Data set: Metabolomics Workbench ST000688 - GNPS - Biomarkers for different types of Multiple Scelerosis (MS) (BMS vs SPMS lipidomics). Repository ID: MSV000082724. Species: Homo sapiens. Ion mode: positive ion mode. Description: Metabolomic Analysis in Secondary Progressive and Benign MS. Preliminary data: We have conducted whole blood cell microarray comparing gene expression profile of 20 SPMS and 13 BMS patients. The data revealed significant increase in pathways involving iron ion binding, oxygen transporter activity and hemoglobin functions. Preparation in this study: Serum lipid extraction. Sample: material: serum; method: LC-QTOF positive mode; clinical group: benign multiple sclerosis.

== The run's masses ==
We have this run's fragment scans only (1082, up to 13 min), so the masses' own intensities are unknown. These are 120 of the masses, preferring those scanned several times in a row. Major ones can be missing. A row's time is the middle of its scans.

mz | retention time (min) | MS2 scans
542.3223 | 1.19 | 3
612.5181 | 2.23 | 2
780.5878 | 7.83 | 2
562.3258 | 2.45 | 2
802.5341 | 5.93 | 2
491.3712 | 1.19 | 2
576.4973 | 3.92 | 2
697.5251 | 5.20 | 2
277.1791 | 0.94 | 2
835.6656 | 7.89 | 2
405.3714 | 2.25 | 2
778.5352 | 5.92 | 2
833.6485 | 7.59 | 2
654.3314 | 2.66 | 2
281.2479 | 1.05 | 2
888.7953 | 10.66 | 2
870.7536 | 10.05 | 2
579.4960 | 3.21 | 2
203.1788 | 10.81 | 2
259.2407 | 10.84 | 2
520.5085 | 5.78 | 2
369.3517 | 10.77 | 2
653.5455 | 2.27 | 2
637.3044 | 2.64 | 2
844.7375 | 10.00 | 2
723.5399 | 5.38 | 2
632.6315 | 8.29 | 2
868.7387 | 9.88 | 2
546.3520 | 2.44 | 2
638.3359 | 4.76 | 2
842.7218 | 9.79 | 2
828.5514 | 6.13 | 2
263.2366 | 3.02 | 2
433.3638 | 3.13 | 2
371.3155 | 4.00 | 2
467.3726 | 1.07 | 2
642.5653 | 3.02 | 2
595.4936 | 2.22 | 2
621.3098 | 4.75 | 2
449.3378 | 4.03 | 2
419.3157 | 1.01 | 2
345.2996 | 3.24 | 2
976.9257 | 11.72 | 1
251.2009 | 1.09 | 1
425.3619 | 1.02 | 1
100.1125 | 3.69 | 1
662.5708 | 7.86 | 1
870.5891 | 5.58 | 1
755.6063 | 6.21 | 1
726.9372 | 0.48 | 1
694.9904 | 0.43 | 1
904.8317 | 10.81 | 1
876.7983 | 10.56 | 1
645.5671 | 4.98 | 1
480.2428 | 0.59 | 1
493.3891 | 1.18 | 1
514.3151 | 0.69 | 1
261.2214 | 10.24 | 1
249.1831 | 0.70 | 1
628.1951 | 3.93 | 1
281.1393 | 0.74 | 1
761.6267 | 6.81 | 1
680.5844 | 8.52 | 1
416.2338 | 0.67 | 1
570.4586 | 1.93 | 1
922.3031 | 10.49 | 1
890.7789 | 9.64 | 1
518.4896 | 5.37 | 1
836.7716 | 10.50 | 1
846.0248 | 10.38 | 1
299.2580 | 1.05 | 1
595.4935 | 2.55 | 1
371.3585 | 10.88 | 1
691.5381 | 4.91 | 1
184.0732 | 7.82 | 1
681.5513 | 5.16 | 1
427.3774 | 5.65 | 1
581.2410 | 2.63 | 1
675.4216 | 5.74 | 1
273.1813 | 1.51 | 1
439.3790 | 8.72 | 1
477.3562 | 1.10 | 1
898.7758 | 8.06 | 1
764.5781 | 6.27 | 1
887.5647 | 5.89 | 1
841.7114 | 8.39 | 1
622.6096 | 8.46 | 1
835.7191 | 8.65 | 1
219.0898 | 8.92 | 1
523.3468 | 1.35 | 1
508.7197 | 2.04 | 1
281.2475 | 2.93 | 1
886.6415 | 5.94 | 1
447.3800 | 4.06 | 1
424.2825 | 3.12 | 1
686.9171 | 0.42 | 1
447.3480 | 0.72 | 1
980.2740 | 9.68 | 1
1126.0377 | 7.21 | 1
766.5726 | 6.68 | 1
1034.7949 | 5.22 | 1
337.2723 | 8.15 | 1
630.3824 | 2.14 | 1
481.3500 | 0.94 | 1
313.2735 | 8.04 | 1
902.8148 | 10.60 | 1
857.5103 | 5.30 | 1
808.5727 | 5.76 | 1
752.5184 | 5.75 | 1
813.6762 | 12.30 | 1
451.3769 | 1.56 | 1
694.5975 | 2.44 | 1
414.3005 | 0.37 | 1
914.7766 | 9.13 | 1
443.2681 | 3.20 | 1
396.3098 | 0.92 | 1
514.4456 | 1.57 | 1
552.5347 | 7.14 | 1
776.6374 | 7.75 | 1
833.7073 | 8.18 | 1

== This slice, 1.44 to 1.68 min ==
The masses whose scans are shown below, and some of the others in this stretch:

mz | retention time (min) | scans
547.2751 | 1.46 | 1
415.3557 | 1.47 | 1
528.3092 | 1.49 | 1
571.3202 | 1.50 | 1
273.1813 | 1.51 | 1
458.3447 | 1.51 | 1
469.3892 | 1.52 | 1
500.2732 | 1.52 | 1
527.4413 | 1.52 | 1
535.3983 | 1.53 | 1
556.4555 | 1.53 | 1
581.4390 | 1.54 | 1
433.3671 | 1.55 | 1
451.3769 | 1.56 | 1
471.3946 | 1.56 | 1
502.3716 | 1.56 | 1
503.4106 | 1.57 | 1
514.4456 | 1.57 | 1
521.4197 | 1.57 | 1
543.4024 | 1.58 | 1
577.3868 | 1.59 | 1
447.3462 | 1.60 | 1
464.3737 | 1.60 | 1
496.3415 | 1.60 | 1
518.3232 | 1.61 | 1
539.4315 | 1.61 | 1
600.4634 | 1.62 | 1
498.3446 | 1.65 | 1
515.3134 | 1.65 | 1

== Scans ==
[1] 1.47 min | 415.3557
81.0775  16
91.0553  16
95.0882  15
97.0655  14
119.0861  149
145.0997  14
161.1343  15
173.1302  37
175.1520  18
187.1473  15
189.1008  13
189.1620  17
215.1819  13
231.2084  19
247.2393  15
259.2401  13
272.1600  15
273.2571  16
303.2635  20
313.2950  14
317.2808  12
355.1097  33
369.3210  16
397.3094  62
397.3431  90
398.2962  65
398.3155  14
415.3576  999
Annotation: Ion formula probably C28H47O2+.

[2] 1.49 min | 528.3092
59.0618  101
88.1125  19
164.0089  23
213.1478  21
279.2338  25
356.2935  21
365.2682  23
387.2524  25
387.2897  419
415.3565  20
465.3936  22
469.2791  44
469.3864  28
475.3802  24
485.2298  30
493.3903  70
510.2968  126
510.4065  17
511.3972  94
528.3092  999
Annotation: LPE 22:5, C27H46NO7P, [M+H]+; lysophosphatidylethanolamine by its class-specific fragments. Double-bond position and branching are not determined.
Peak assignments: 88.1125: C5H14N+; 213.1478: C12H21O3+; 356.2935: C24H38NO+ (loss of C3H9O6P); 365.2682: C22H37O4+ (loss of C5H10NO3P); 387.2897: C25H39O3+ (loss of C2H8NO4P); 510.2968: C27H45NO6P+ (loss of H2O); 528.3092: C27H47NO7P+ (precursor)

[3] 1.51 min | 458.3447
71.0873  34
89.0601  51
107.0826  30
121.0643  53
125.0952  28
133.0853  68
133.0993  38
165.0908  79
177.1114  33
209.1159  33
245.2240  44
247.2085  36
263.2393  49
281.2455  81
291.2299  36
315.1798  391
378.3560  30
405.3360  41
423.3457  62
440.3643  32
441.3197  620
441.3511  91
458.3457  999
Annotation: Ion formula probably C25H48NO6+.
Peak assignments: 121.0643: C8H9O+; 125.0952: C8H13O+; 165.0908: C10H13O2+; 209.1159: C12H17O3+; 281.2455: C18H33O2+ (loss of C7H15NO4); 315.1798: C16H27O6+ (loss of C9H21N); 441.3197: C25H45O6+ (loss of NH3); 458.3457: C25H48NO6+ (precursor)
Candidates for C25H44O6 [M+NH4]+, with the chance of each: CCCCCCCCCc1ccc(OCCOCCOCCOCCOCCO)cc1 21%; CCCCCCC(C)(C)c1ccc(OCCOCCOCCOCCOCCO)cc1 15%; other 64%

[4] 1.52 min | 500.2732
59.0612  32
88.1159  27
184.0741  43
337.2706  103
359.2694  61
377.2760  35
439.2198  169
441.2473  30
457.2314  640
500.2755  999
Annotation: [M+Na]+ of LPE 18:2, C23H44NO7P.
Peak assignments: 337.2706: C19H38NaO3+ (loss of C4H6NO4P); 439.2198: C21H37NaO6P+ (loss of C2H7NO); 457.2314: C21H39NaO7P+ (loss of C2H5N); 500.2755: C23H44NNaO7P+ (precursor)

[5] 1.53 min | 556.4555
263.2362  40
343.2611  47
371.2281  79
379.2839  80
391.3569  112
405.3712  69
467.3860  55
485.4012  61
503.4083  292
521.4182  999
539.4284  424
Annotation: Best formula C32H58O6 as [M+NH4]+; not identified further.
Peak assignments: 263.2362: C18H31O+; 391.3569: C26H47O2+ (loss of C6H15NO4); 405.3712: C27H49O2+ (loss of C5H13NO4); 467.3860: C32H51O2+; 485.4012: C32H53O3+; 503.4083: C32H55O4+ (loss of 2 H2O + NH3); 521.4182: C32H57O5+ (loss of H2O + NH3); 539.4284: C32H59O6+ (loss of NH3)

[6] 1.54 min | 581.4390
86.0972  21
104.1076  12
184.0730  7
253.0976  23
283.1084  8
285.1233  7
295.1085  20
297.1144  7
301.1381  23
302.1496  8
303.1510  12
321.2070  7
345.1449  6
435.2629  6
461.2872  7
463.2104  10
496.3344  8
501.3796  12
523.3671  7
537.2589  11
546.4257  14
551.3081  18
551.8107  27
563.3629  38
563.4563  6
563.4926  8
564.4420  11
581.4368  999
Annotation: Fragments with one fitting formula: 104.1076 C5H14NO+, 86.0972 C5H12N+.

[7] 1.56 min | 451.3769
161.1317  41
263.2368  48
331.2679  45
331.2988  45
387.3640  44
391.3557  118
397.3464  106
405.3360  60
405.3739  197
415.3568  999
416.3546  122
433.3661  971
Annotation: Ion formula probably C28H51O4+. Another ion of the same compound would help confirm this.
Peak assignments: 161.1317: C12H17+; 263.2368: C18H31O+ (loss of C10H20O3); 331.2988: C23H39O+ (loss of C5H12O3); 387.3640: C27H47O+ (loss of CH2O2 + H2O); 391.3557: C26H47O2+ (loss of C2H4O2); 397.3464: C28H45O+ (loss of 3 H2O); 405.3360: C26H45O3+ (loss of C2H6O); 405.3739: C27H49O2+ (loss of CH2O2); 415.3568: C28H47O2+ (loss of 2 H2O); 433.3661: C28H49O3+ (loss of H2O)

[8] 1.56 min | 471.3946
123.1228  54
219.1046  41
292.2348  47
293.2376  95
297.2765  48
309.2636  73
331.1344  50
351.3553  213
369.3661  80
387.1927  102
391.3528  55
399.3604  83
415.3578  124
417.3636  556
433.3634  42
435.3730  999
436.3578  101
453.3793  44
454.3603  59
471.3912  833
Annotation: Ion formula probably C28H53O5+. What was isolated is the M+2 isotope of that ion.

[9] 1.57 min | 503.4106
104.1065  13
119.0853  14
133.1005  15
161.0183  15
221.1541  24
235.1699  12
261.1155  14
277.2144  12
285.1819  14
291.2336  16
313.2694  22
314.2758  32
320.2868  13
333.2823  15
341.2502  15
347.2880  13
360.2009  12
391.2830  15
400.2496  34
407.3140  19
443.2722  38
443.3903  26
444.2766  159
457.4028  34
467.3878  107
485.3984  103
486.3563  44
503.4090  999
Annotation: Losses from the precursor: H2O to 485.3984, 2 H2O to 467.3878, CH2O2 to 457.4028, C2H4O2 to 443.3903. Fragments with one fitting formula: 133.1005 C10H13+, 119.0853 C9H11+, 104.1065 C5H14NO+.

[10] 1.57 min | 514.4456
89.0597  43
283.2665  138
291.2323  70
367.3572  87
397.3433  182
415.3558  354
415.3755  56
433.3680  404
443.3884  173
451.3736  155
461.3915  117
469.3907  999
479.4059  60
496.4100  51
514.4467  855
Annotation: Ranked ion formulas (unconfirmed): C30H60NO5+ 0.82. If C30H60NO5+: assigned product ions: 479.4059 C30H55O4+, 469.3907 C28H53O5+, 443.3884 C30H51O2+, 433.3680 C28H49O3+, 415.3755 C25H51O4+, 415.3558 C28H47O2+, 397.3433 C28H45O+, 367.3572 C24H47O2+.

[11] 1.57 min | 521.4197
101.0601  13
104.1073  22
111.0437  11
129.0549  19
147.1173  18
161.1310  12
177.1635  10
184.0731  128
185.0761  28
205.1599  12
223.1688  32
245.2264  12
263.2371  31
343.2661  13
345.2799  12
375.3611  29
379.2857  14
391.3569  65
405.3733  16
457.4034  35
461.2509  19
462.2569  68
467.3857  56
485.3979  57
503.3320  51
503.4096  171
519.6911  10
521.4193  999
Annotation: Comes out with scan 5, and the two masses fit one molecule, C32H58O6, as [M+NH4]+ there and [M+H-H2O]+ here. From this scan alone: Losses from the precursor: H2O to 503.4096, 2 H2O to 485.3979, 3 H2O to 467.3857, CH2O2 + H2O to 457.4034. Fragments with one fitting formula: 147.1173 C11H15+, 104.1073 C5H14NO+, 101.0601 C5H9O2+.

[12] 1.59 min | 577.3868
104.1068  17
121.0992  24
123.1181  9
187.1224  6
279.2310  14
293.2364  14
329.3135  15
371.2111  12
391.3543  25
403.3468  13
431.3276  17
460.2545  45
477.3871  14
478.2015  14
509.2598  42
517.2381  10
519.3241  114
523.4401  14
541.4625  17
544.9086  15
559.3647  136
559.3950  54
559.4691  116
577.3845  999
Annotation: Appears at about the same time as scan 5, and together they fit one molecule, C32H58O6, as [M+NH4]+ there and [M+K]+ here. The ion is then C32H58KO6+.

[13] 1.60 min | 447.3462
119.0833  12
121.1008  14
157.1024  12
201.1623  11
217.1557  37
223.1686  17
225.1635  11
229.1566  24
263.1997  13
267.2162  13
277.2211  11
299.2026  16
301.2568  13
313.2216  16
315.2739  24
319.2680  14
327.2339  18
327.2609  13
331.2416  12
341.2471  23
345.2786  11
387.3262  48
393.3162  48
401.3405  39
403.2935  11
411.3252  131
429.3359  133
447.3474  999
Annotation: The ion is C28H47O4+.
Peak assignments: 121.1008: C9H13+; 201.1623: C15H21+; 223.1686: C14H23O2+; 225.1635: C17H21+; 263.1997: C17H27O2+ (loss of C11H20O2); 331.2416: C25H31+; 345.2786: C23H37O2+ (loss of C5H10O2); 387.3262: C26H43O2+ (loss of C2H4O2); 393.3162: C28H41O+ (loss of 3 H2O); 401.3405: C27H45O2+ (loss of CH2O2); 411.3252: C28H43O2+ (loss of 2 H2O); 429.3359: C28H45O3+ (loss of H2O); 447.3474: C28H47O4+ (precursor)

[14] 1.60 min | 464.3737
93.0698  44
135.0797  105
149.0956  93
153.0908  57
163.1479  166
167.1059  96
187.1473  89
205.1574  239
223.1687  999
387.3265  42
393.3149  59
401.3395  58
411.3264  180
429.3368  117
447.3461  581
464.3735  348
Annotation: Ion formula probably C28H50NO4+.
Peak assignments: 93.0698: C7H9+; 135.0797: C9H11O+; 149.0956: C10H13O+; 153.0908: C9H13O2+; 163.1479: C12H19+; 167.1059: C10H15O2+; 187.1473: C14H19+; 205.1574: C14H21O+; 223.1687: C14H23O2+; 387.3265: C26H43O2+ (loss of C2H7NO2); 393.3149: C28H41O+; 401.3395: C27H45O2+ (loss of CH5NO2); 411.3264: C28H43O2+ (loss of 2 H2O + NH3); 429.3368: C28H45O3+ (loss of H2O + NH3); 447.3461: C28H47O4+ (loss of NH3); 464.3735: C28H50NO4+ (precursor)

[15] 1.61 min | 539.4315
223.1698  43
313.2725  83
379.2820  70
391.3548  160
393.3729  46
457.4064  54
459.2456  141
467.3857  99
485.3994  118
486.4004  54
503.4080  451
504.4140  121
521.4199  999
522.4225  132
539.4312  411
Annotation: Comes out with scan 5, and together they fit one molecule, C32H58O6, as [M+NH4]+ there and [M+H]+ here. So this ion is probably C32H59O6+.
Peak assignments: 223.1698: C14H23O2+; 313.2725: C19H37O3+; 379.2820: C23H39O4+ (loss of C9H20O2); 391.3548: C26H47O2+ (loss of C6H12O4); 393.3729: C26H49O2+ (loss of C6H10O4); 457.4064: C31H53O2+; 467.3857: C32H51O2+; 485.3994: C32H53O3+ (loss of 3 H2O); 503.4080: C32H55O4+ (loss of 2 H2O); 521.4199: C32H57O5+ (loss of H2O); 539.4312: C32H59O6+ (precursor)
Candidates for C32H58O6 [M+H]+, with the chance of each: 13,20-dioxodotriacontanedioic acid, O=C(O)CCCCCCCCCCCC(=O)CCCCCCC(=O)CCCCCCCCCCCC(=O)O 11%; other 89%

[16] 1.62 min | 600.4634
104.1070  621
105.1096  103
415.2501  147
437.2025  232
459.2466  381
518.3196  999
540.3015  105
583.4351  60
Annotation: Ion formula probably C30H66NO10+. A better scan would help confirm this.

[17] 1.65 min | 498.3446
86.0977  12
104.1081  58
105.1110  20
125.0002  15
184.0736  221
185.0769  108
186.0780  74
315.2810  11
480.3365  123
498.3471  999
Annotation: Ion formula probably C24H51NO7P+. What was isolated is the M+2 isotope of that ion.

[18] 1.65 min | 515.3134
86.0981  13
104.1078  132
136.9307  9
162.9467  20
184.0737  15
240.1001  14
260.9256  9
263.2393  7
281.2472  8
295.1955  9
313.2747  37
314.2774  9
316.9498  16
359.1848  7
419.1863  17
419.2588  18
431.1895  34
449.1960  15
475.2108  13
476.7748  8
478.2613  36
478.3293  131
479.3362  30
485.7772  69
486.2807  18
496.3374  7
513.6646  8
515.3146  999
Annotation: Losses from the precursor: HCl to 479.3362. Fragments with one fitting formula: 104.1078 C5H14NO+.

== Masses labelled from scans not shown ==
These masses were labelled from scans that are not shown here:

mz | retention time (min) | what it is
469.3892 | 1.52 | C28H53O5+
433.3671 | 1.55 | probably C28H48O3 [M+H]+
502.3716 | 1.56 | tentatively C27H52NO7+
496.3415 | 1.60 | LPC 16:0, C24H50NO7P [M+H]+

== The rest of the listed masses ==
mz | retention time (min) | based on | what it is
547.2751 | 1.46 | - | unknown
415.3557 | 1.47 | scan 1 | tentatively C28H47O2+
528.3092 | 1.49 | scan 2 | LPE 22:5, C27H46NO7P [M+H]+
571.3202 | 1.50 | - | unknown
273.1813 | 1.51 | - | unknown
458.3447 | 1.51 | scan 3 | tentatively C25H48NO6+
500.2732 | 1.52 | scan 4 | LPE 18:2, C23H44NO7P [M+Na]+
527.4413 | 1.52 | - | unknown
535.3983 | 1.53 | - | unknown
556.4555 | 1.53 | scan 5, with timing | probably [M+NH4]+ of the molecule that gives 539.4315 (C32H58O6)
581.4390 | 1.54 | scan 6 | unknown
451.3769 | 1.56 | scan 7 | tentatively C28H51O4+
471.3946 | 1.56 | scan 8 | perhaps an isotope peak of C28H53O5+
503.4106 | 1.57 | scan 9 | unknown
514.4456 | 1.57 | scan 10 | unknown
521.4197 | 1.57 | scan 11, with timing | probably [M+H-H2O]+ of the molecule that gives 539.4315 (C32H58O6)
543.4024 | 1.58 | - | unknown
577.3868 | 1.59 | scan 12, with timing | probably [M+K]+ of the molecule that gives 539.4315 (C32H58O6)
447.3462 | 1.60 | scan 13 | C28H47O4+
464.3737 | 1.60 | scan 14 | tentatively C28H50NO4+
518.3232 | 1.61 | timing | probably [M+Na]+ of the molecule that gives 496.3415 (LPC 16:0)
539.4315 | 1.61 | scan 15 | probably C32H58O6 [M+H]+
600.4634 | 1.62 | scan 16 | tentatively C30H66NO10+
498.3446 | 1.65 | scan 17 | perhaps an isotope peak of C24H51NO7P+
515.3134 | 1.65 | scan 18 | unknown

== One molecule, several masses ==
- At 1.60 min, 2 masses probably come from one molecule, LPC 16:0 (C24H50NO7P): 496.3415 [M+H]+ and 518.3232 [M+Na]+.
- At 1.61 min, 4 masses probably come from one molecule, C32H58O6: 539.4315 [M+H]+, 556.4555 [M+NH4]+, 577.3868 [M+K]+ and 521.4197 [M+H-H2O]+.